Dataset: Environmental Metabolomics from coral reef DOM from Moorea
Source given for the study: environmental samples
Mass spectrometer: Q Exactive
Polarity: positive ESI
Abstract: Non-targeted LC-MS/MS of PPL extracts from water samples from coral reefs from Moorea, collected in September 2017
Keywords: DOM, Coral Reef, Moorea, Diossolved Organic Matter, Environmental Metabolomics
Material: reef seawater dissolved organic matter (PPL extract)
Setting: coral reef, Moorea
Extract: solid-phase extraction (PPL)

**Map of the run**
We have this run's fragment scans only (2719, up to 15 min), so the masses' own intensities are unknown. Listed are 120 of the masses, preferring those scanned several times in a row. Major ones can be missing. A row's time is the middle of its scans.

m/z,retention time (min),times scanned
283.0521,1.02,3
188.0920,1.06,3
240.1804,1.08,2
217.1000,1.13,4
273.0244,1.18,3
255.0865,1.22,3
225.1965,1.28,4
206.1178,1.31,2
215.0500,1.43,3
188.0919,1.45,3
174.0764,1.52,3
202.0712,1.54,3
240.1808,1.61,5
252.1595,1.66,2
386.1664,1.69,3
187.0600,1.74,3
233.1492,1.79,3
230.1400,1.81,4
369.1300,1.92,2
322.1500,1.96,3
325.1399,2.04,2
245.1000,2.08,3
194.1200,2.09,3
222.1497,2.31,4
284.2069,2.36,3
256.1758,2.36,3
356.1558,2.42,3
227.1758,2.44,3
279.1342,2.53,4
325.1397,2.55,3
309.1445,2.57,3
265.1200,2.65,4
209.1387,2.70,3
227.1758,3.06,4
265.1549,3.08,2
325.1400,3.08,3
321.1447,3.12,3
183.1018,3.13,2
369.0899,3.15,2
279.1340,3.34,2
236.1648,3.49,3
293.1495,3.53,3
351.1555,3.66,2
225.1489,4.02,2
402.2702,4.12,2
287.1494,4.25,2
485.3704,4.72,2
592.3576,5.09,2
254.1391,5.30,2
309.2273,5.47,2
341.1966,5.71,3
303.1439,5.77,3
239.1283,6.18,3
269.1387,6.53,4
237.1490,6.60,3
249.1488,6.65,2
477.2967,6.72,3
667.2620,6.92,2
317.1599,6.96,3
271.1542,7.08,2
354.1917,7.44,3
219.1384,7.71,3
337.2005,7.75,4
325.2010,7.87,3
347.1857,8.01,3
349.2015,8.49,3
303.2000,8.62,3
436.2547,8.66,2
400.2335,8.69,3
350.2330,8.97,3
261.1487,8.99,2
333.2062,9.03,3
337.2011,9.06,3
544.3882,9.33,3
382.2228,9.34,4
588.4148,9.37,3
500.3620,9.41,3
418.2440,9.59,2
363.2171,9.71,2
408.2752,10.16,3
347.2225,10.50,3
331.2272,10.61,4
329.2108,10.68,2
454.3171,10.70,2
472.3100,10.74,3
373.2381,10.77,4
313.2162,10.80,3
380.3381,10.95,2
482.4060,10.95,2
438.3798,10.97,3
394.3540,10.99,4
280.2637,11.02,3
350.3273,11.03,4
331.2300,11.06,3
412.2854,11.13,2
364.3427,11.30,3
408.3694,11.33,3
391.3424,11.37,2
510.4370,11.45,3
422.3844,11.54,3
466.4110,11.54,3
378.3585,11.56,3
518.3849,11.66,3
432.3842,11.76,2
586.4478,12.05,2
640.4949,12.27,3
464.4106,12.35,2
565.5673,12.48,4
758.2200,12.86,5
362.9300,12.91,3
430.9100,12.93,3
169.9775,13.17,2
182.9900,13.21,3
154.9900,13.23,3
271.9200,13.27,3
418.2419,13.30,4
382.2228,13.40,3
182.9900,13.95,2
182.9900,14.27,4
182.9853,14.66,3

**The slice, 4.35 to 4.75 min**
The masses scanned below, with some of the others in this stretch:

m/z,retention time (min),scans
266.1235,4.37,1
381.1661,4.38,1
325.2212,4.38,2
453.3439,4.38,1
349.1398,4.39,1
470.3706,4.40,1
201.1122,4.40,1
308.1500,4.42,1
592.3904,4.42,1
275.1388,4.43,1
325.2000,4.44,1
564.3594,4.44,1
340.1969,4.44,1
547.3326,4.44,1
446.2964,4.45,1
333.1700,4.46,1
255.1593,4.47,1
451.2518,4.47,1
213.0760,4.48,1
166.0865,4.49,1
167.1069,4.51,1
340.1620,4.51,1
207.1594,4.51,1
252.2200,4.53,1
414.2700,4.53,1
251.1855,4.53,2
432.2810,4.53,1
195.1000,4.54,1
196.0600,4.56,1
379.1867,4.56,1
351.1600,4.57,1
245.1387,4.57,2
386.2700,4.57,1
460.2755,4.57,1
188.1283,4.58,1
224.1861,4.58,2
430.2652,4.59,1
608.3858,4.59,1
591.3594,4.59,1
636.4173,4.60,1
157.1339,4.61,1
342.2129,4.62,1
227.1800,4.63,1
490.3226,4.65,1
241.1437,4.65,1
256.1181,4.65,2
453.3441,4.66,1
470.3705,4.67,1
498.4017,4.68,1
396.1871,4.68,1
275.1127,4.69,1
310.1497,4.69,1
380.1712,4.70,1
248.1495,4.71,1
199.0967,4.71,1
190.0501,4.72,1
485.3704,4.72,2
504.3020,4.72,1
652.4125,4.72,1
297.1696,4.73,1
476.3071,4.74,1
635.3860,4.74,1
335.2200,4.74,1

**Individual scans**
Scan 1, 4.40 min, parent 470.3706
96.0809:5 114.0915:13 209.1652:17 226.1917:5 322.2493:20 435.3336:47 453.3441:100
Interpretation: [M+NH4]+ of C24H44N4O4; best candidate, uncertain: O=C1CCCCCNC(=O)CCCCCNC(=O)CCCCCNC(=O)CCCCCN1. Confidence 0.63. Likely class: Lactams.
Peak assignments:
96.0809 C6H10N+
114.0915 C6H12NO+
209.1652 C12H21N2O+
226.1917 C12H24N3O+
322.2493 C18H32N3O2+
435.3336 C24H43N4O3+
453.3441 C24H45N4O4+
Chance of each structure for C24H44N4O4 [M+NH4]+:
O=C1CCCCCNC(=O)CCCCCNC(=O)CCCCCNC(=O)CCCCCN1: 0.63
other: 0.37

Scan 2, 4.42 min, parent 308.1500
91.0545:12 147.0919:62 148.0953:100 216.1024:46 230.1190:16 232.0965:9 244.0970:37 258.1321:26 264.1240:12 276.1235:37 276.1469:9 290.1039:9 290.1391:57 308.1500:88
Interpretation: Tentative composition C16H22NO5+.

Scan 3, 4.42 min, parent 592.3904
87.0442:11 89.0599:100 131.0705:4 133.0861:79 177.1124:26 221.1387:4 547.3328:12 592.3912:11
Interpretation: C26H58NO13+; most likely C26H54O13 as [M+NH4]+. No structure assigned. Confidence 0.77. Likely class: Organooxygen compounds.
Peak assignments:
87.0442 C4H7O2+
89.0599 C4H9O2+
131.0705 C6H11O3+
133.0861 C6H13O3+
177.1124 C8H17O4+
221.1387 C10H21O5+
547.3328 C24H51O13+
592.3912 C26H58NO13+ precursor
Chance of each structure for C26H54O13 [M+NH4]+:
CCOCCOCCOCCOCCOCCOCCOCCOCCOCCOCCOCCOCCO: 0.43
OCCOCCOCCOCCOCCOCCCCOCCOCCOCCOCCOCCOCCO: 0.05
other: 0.52

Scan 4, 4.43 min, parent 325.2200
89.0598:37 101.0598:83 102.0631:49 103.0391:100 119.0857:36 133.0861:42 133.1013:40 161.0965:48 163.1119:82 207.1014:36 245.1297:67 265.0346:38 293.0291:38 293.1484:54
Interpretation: Possibly a dimer of the ion at 163.1119. Small ions: 163.1119 C11H15O+, 133.1013 C10H13+, 119.0857 C9H11+, 103.0391 C4H7O3+, 101.0598 C5H9O2+, 89.0598 C4H9O2+. No formula scored well. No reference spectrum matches.

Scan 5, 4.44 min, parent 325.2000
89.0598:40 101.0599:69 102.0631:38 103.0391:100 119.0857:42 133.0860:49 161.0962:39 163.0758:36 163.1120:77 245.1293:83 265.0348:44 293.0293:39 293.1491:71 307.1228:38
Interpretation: Small ions: 163.1120 C11H15O+, 133.0860 C6H13O3+, 119.0857 C9H11+, 103.0391 C4H7O3+, 101.0599 C5H9O2+, 89.0598 C4H9O2+. No formula scored well. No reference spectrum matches.

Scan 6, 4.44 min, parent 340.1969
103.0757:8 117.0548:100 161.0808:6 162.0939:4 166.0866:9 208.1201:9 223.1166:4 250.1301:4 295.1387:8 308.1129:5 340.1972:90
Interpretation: Tentative composition C14H30NO8+. A better scan would help confirm this. Confidence 0.73.
Peak assignments:
103.0757 C5H11O2+
117.0548 C5H9O3+
161.0808 C7H13O4+
166.0866 C9H12NO2+
295.1387 C12H23O8+
340.1972 C14H30NO8+ precursor

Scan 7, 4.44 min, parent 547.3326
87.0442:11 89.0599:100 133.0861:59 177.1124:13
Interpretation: Likely dodecaethylene glycol, OCCOCCOCCOCCOCCOCCOCCOCCOCCOCCOCCOCCO (C24H50O13, [M+H]+). Confidence 0.84. Likely class: Organooxygen compounds.
Peak assignments:
87.0442 C4H7O2+
89.0599 C4H9O2+
133.0861 C6H13O3+
177.1124 C8H17O4+
Chance of each structure for C24H50O13 [M+H]+:
dodecaethylene glycol, OCCOCCOCCOCCOCCOCCOCCOCCOCCOCCOCCOCCO: 0.84
other: 0.16

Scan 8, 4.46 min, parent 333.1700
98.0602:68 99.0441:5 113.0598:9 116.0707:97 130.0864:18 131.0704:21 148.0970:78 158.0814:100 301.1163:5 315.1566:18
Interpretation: Tentative composition C19H25O5+. The call may need more than this one scan. Some main peaks are unassigned, so the spectrum may be mixed.

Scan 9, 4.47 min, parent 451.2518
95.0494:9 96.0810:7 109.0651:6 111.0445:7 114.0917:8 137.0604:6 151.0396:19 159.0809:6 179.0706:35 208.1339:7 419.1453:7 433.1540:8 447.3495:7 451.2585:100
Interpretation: Small ions: 137.0604 C8H9O2+, 114.0917 C6H12NO+, 111.0445 C6H7O2+, 109.0651 C7H9O+, 96.0810 C6H10N+, 95.0494 C6H7O+. No formula scored well. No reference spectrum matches.

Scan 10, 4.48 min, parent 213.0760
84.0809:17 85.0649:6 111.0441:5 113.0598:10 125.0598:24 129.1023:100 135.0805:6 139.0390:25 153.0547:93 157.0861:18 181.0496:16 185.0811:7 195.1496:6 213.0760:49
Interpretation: Neutral losses: CH4O to 181.0496, C2H4O2 to 153.0547. Small ions: 157.0861 C8H13O3+, 153.0547 C8H9O3+, 139.0390 C7H7O3+, 135.0805 C9H11O+, 125.0598 C7H9O2+, 113.0598 C6H9O2+, 111.0441 C6H7O2+, 85.0649 C5H9O+. No formula scored well. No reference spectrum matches.

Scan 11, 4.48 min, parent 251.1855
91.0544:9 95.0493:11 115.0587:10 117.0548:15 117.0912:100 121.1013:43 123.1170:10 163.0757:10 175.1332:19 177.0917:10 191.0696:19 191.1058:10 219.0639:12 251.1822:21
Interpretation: Tentative composition C12H27O5+. Confidence 0.67.
Peak assignments:
91.0544 C7H7+
95.0493 C6H7O+
117.0548 C5H9O3+
117.0912 C6H13O2+
121.1013 C9H13+
123.1170 C9H15+
175.1332 C9H19O3+
Chance of each structure for C12H26O5 [M+H]+:
Tetrapropylene glycol, CC(O)COC(C)COC(C)COC(C)CO: 0.13
CC(O)COC(C)COCC(C)OCC(C)O: 0.07
3,6,9,12,15-Pentaoxaheptadecane, CCOCCOCCOCCOCCOCC: 0.05
other: 0.75

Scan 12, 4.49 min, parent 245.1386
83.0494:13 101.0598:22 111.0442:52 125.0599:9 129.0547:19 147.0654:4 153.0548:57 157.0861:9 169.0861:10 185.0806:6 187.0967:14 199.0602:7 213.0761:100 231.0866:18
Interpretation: Composition C12H21O5+; not identified further. A better scan would help confirm this.

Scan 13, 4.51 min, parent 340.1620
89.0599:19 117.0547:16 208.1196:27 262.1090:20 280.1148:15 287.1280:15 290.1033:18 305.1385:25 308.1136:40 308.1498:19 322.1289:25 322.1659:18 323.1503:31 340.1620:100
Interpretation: Neutral losses: C5H8O4 to 208.1196. Small ions: 117.0547 C5H9O3+, 89.0599 C4H9O2+. No formula scored well. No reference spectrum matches.

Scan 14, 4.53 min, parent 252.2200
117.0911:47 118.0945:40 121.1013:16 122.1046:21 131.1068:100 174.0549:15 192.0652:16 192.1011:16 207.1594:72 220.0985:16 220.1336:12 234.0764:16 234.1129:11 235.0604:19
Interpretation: No formula scored well. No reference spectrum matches.

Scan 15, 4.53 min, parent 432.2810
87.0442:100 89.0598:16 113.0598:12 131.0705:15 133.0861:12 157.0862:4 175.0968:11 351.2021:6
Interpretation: Likely Nonaethylene glycol, OCCOCCOCCOCCOCCOCCOCCOCCOCCO (C18H38O10, [M+NH4]+). Confidence 0.79. Likely class: Organooxygen compounds.
Peak assignments:
87.0442 C4H7O2+
89.0598 C4H9O2+
113.0598 C6H9O2+
131.0705 C6H11O3+
133.0861 C6H13O3+
157.0862 C8H13O3+
175.0968 C8H15O4+
351.2021 C16H31O8+
Chance of each structure for C18H38O10 [M+NH4]+:
Nonaethylene glycol, OCCOCCOCCOCCOCCOCCOCCOCCOCCO: 0.79
other: 0.21

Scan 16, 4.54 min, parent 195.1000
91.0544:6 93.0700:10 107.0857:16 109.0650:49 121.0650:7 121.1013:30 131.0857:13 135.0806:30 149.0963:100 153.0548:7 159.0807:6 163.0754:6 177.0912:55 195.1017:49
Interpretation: Tentative composition C9H16NaO3+. The call may need more than this one scan.

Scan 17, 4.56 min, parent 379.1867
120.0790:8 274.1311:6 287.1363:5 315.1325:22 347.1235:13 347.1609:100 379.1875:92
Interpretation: C19H27N2O6+; most likely C19H26N2O6 as [M+H]+. No structure assigned. Confidence 0.85.
Peak assignments:
347.1609 C18H23N2O5+
379.1875 C19H27N2O6+ precursor

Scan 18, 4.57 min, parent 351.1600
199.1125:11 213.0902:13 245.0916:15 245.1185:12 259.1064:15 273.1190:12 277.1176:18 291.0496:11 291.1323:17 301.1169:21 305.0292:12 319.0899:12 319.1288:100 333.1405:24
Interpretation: No formula scored well. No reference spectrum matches.

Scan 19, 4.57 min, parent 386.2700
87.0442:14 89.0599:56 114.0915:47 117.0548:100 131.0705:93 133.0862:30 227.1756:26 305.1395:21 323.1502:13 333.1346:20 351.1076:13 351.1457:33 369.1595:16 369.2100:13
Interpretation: Small ions: 133.0862 C6H13O3+, 131.0705 C6H11O3+, 117.0548 C5H9O3+, 114.0915 C6H12NO+, 89.0599 C4H9O2+, 87.0442 C4H7O2+. No formula scored well. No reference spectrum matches.

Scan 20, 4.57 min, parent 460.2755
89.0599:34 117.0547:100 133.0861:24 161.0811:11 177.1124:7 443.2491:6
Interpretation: Likely COC(=O)COCCOCCOCCOCCOCCOCCOCCOCCO (C19H38O11, [M+NH4]+). Confidence 0.74.
Peak assignments:
89.0599 C4H9O2+
117.0547 C5H9O3+
133.0861 C6H13O3+
161.0811 C7H13O4+
177.1124 C8H17O4+
443.2491 C19H39O11+
Chance of each structure for C19H38O11 [M+NH4]+:
COC(=O)COCCOCCOCCOCCOCCOCCOCCOCCO: 0.74
O=C(O)CCOCCOCCOCCOCCOCCOCCOCCOCCO: 0.05
other: 0.21

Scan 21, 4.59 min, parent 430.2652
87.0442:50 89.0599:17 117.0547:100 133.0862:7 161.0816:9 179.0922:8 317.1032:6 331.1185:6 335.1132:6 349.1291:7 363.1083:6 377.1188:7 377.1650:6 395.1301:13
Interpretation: C18H40NO10+; most likely C18H36O10 as [M+NH4]+. No structure assigned. A better scan would help confirm this. Confidence 0.84.
Peak assignments:
87.0442 C4H7O2+
89.0599 C4H9O2+
117.0547 C5H9O3+
133.0862 C6H13O3+
161.0816 C7H13O4+
179.0922 C7H15O5+

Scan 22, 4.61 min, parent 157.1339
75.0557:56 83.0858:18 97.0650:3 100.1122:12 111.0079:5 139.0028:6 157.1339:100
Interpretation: [M+H]+ of C8H16N2O; best candidate, uncertain: 1-cyclohexyl-3-methylurea, CNC(=O)NC1CCCCC1. Confidence 0.60.
Peak assignments:
75.0557 C2H7N2O+
83.0858 C6H11+
97.0650 C6H9O+
100.1122 C6H14N+
157.1339 C8H17N2O+ precursor
Chance of each structure for C8H16N2O [M+H]+:
1-cyclohexyl-3-methylurea, CNC(=O)NC1CCCCC1: 0.60
other: 0.40

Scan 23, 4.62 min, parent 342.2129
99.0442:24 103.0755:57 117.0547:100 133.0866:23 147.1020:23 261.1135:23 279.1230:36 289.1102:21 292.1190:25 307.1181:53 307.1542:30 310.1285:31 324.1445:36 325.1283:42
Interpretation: C14H32NO8+; most likely C14H28O8 as [M+NH4]+. No structure assigned. Some main peaks are unassigned, so the spectrum may be mixed.

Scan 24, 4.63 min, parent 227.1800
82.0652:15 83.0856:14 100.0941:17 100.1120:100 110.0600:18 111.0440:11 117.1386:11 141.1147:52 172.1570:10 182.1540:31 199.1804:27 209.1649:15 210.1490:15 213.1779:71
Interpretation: Small ions: 83.0856 C6H11+. No formula scored well. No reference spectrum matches.

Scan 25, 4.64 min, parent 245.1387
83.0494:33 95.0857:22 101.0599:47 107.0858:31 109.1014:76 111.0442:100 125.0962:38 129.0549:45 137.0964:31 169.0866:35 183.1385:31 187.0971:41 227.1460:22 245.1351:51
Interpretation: Ranked ion formulas (unconfirmed): C12H21O5+ 0.86. Top candidate: [M+H]+ of C12H20O5. Assuming C12H21O5+: fragment formulas: 187.0971 C9H15O4+, 183.1385 C11H19O2+, 169.0866 C9H13O3+, 137.0964 C9H13O+, 129.0549 C6H9O3+, 125.0962 C8H13O+, 111.0442 C6H7O2+, 109.1014 C8H13+, 107.0858 C8H11+, 101.0599 C5H9O2+, 95.0857 C7H11+, 83.0494 C5H7O+. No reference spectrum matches.

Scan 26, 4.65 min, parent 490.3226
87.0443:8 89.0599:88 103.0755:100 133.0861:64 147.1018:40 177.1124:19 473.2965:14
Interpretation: Likely COCCOCCOCCOCCOCCOCCOCCOCCOCCOCCO (C21H44O11, [M+NH4]+). Confidence 0.75. Likely class: Organooxygen compounds.
Peak assignments:
87.0443 C4H7O2+
89.0599 C4H9O2+
103.0755 C5H11O2+
133.0861 C6H13O3+
147.1018 C7H15O3+
177.1124 C8H17O4+
473.2965 C21H45O11+
Chance of each structure for C21H44O11 [M+NH4]+:
COCCOCCOCCOCCOCCOCCOCCOCCOCCOCCO: 0.75
other: 0.25

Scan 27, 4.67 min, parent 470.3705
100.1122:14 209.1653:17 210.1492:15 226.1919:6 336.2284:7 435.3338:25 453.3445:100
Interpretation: [M+NH4]+ of C24H44N4O4; best candidate, uncertain: O=C1CCCCC(=O)NCCCCCCNC(=O)CCCCC(=O)NCCCCCCN1. Confidence 0.68. Likely class: Lactams.
Peak assignments:
100.1122 C6H14N+
209.1653 C12H21N2O+
210.1492 C12H20NO2+
226.1919 C12H24N3O+
435.3338 C24H43N4O3+
453.3445 C24H45N4O4+
Chance of each structure for C24H44N4O4 [M+NH4]+:
O=C1CCCCC(=O)NCCCCCCNC(=O)CCCCC(=O)NCCCCCCN1: 0.68
other: 0.32

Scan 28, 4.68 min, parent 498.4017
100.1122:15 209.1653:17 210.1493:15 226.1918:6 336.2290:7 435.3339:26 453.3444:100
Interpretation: Tentative composition C25H56NO8+. The call may need more than this one scan. Confidence 0.56.
Peak assignments:
210.1493 C12H20NO2+
435.3339 C23H47O7+
453.3444 C23H49O8+
Chance of each structure for C25H52O8 [M+NH4]+:
CCCCCCCCCCCOCCOCCOCCOCCOCCOCCOCCO: 0.35
other: 0.65

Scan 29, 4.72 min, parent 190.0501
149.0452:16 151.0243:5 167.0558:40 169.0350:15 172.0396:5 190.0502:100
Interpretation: C10H8NO3+; most likely C10H7NO3 as [M+H]+. No structure assigned.

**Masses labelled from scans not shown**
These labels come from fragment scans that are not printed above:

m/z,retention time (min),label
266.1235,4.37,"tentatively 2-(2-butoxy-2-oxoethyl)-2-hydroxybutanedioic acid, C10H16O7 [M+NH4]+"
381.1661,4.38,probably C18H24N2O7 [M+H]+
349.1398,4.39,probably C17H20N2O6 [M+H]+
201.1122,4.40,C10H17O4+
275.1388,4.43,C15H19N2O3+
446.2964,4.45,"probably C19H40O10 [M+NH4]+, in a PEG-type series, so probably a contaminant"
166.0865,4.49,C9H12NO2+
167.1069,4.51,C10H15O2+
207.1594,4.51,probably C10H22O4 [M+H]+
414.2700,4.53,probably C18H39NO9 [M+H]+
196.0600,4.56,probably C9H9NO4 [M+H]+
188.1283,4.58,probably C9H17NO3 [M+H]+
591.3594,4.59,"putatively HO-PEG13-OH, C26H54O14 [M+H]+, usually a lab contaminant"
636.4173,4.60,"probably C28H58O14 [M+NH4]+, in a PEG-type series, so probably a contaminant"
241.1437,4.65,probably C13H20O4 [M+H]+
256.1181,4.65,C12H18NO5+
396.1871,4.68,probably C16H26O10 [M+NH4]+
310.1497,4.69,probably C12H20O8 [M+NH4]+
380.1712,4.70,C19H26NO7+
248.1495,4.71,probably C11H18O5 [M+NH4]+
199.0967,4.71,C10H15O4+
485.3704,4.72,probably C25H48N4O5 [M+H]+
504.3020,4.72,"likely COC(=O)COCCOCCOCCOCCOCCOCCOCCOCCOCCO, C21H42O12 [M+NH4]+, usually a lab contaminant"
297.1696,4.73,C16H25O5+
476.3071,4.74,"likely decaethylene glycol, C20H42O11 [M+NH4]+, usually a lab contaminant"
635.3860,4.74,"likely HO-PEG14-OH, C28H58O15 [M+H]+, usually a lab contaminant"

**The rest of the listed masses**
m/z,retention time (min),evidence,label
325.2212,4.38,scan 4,unassigned
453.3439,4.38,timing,"probably [M+H]+ of the molecule that gives 470.3706 (tentatively O=C1CCCCCNC(=O)CCCCCNC(=O)CCCCCNC(=O)CCCCCN1), usually a lab contaminant"
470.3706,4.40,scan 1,"tentatively O=C1CCCCCNC(=O)CCCCCNC(=O)CCCCCNC(=O)CCCCCN1, C24H44N4O4 [M+NH4]+, usually a lab contaminant"
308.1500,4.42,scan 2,tentatively C16H22NO5+
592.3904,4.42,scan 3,"probably C26H54O13 [M+NH4]+, in a PEG-type series, so probably a contaminant"
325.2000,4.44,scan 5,unassigned
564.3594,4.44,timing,"probably [M+NH4]+ of the molecule that gives 547.3326 (likely dodecaethylene glycol), usually a lab contaminant"
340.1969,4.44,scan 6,tentatively C14H30NO8+
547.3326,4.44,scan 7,"likely dodecaethylene glycol, C24H50O13 [M+H]+, usually a lab contaminant"
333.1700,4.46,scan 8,tentatively C19H25O5+ (the spectrum may be mixed)
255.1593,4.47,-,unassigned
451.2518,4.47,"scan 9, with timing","probably [M+Na]+ of the molecule that gives 446.2964 (C19H40O10), in a PEG-type series, so probably a contaminant"
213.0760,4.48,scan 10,unassigned
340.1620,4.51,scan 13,unassigned
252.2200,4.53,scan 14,unassigned
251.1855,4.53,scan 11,tentatively C12H27O5+
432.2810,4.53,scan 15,"likely Nonaethylene glycol, C18H38O10 [M+NH4]+, usually a lab contaminant"
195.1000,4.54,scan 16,tentatively C9H16NaO3+
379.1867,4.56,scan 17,probably C19H26N2O6 [M+H]+
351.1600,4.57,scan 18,unassigned
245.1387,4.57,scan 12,probably C12H21O5+
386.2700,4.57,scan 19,unassigned
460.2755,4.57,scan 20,"likely COC(=O)COCCOCCOCCOCCOCCOCCOCCOCCO, C19H38O11 [M+NH4]+, usually a lab contaminant"
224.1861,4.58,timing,probably [M+NH4]+ of the molecule that gives 207.1594 (C10H22O4)
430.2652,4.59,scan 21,"probably C18H36O10 [M+NH4]+, in a PEG-type series, so probably a contaminant"
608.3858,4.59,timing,"probably [M+NH4]+ of the molecule that gives 591.3594 (putatively HO-PEG13-OH), usually a lab contaminant"
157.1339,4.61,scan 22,"tentatively 1-cyclohexyl-3-methylurea, C8H16N2O [M+H]+, usually a lab contaminant"
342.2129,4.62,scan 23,"probably C14H28O8 [M+NH4]+ (the spectrum may be mixed), in a PEG-type series, so probably a contaminant"
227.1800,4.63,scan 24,unassigned
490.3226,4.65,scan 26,"likely COCCOCCOCCOCCOCCOCCOCCOCCOCCOCCO, C21H44O11 [M+NH4]+, usually a lab contaminant"
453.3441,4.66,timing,"probably [M+H]+ of the molecule that gives 470.3705 (tentatively O=C1CCCCC(=O)NCCCCCCNC(=O)CCCCC(=O)NCCCCCCN1), usually a lab contaminant"
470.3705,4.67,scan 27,"tentatively O=C1CCCCC(=O)NCCCCCCNC(=O)CCCCC(=O)NCCCCCCN1, C24H44N4O4 [M+NH4]+, usually a lab contaminant"
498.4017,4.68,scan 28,tentatively C25H56NO8+
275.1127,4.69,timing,probably [M+H-H2O]+ of the molecule that gives 310.1497 (C12H20O8)
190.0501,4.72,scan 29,probably C10H7NO3 [M+H]+
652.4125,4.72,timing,"probably [M+NH4]+ of the molecule that gives 635.3860 (likely HO-PEG14-OH), usually a lab contaminant"
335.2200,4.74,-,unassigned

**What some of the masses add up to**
- At 4.40 min, 2 masses probably come from one molecule, tentatively O=C1CCCCCNC(=O)CCCCCNC(=O)CCCCCNC(=O)CCCCCN1 (C24H44N4O4), usually a lab contaminant: 470.3706 [M+NH4]+ and 453.3439 [M+H]+.
- At 4.44 min, 2 masses probably come from one molecule, likely dodecaethylene glycol (C24H50O13), usually a lab contaminant: 547.3326 [M+H]+ and 564.3594 [M+NH4]+.
- At 4.45 min, 2 masses probably come from one molecule, C19H40O10, in a PEG-type series, so probably a contaminant: 446.2964 [M+NH4]+ and 451.2518 [M+Na]+.
- At 4.51 min, 2 masses probably come from one molecule, C10H22O4: 207.1594 [M+H]+ and 224.1861 [M+NH4]+.
- At 4.59 min, 2 masses probably come from one molecule, putatively HO-PEG13-OH (C26H54O14), usually a lab contaminant: 591.3594 [M+H]+ and 608.3858 [M+NH4]+.
- At 4.67 min, 2 masses probably come from one molecule, tentatively O=C1CCCCC(=O)NCCCCCCNC(=O)CCCCC(=O)NCCCCCCN1 (C24H44N4O4), usually a lab contaminant: 470.3705 [M+NH4]+ and 453.3441 [M+H]+.
- At 4.69 min, 2 masses probably come from one molecule, C12H20O8: 310.1497 [M+NH4]+ and 275.1127 [M+H-H2O]+.
- At 4.74 min, 2 masses probably come from one molecule, likely HO-PEG14-OH (C28H58O15), usually a lab contaminant: 635.3860 [M+H]+ and 652.4125 [M+NH4]+.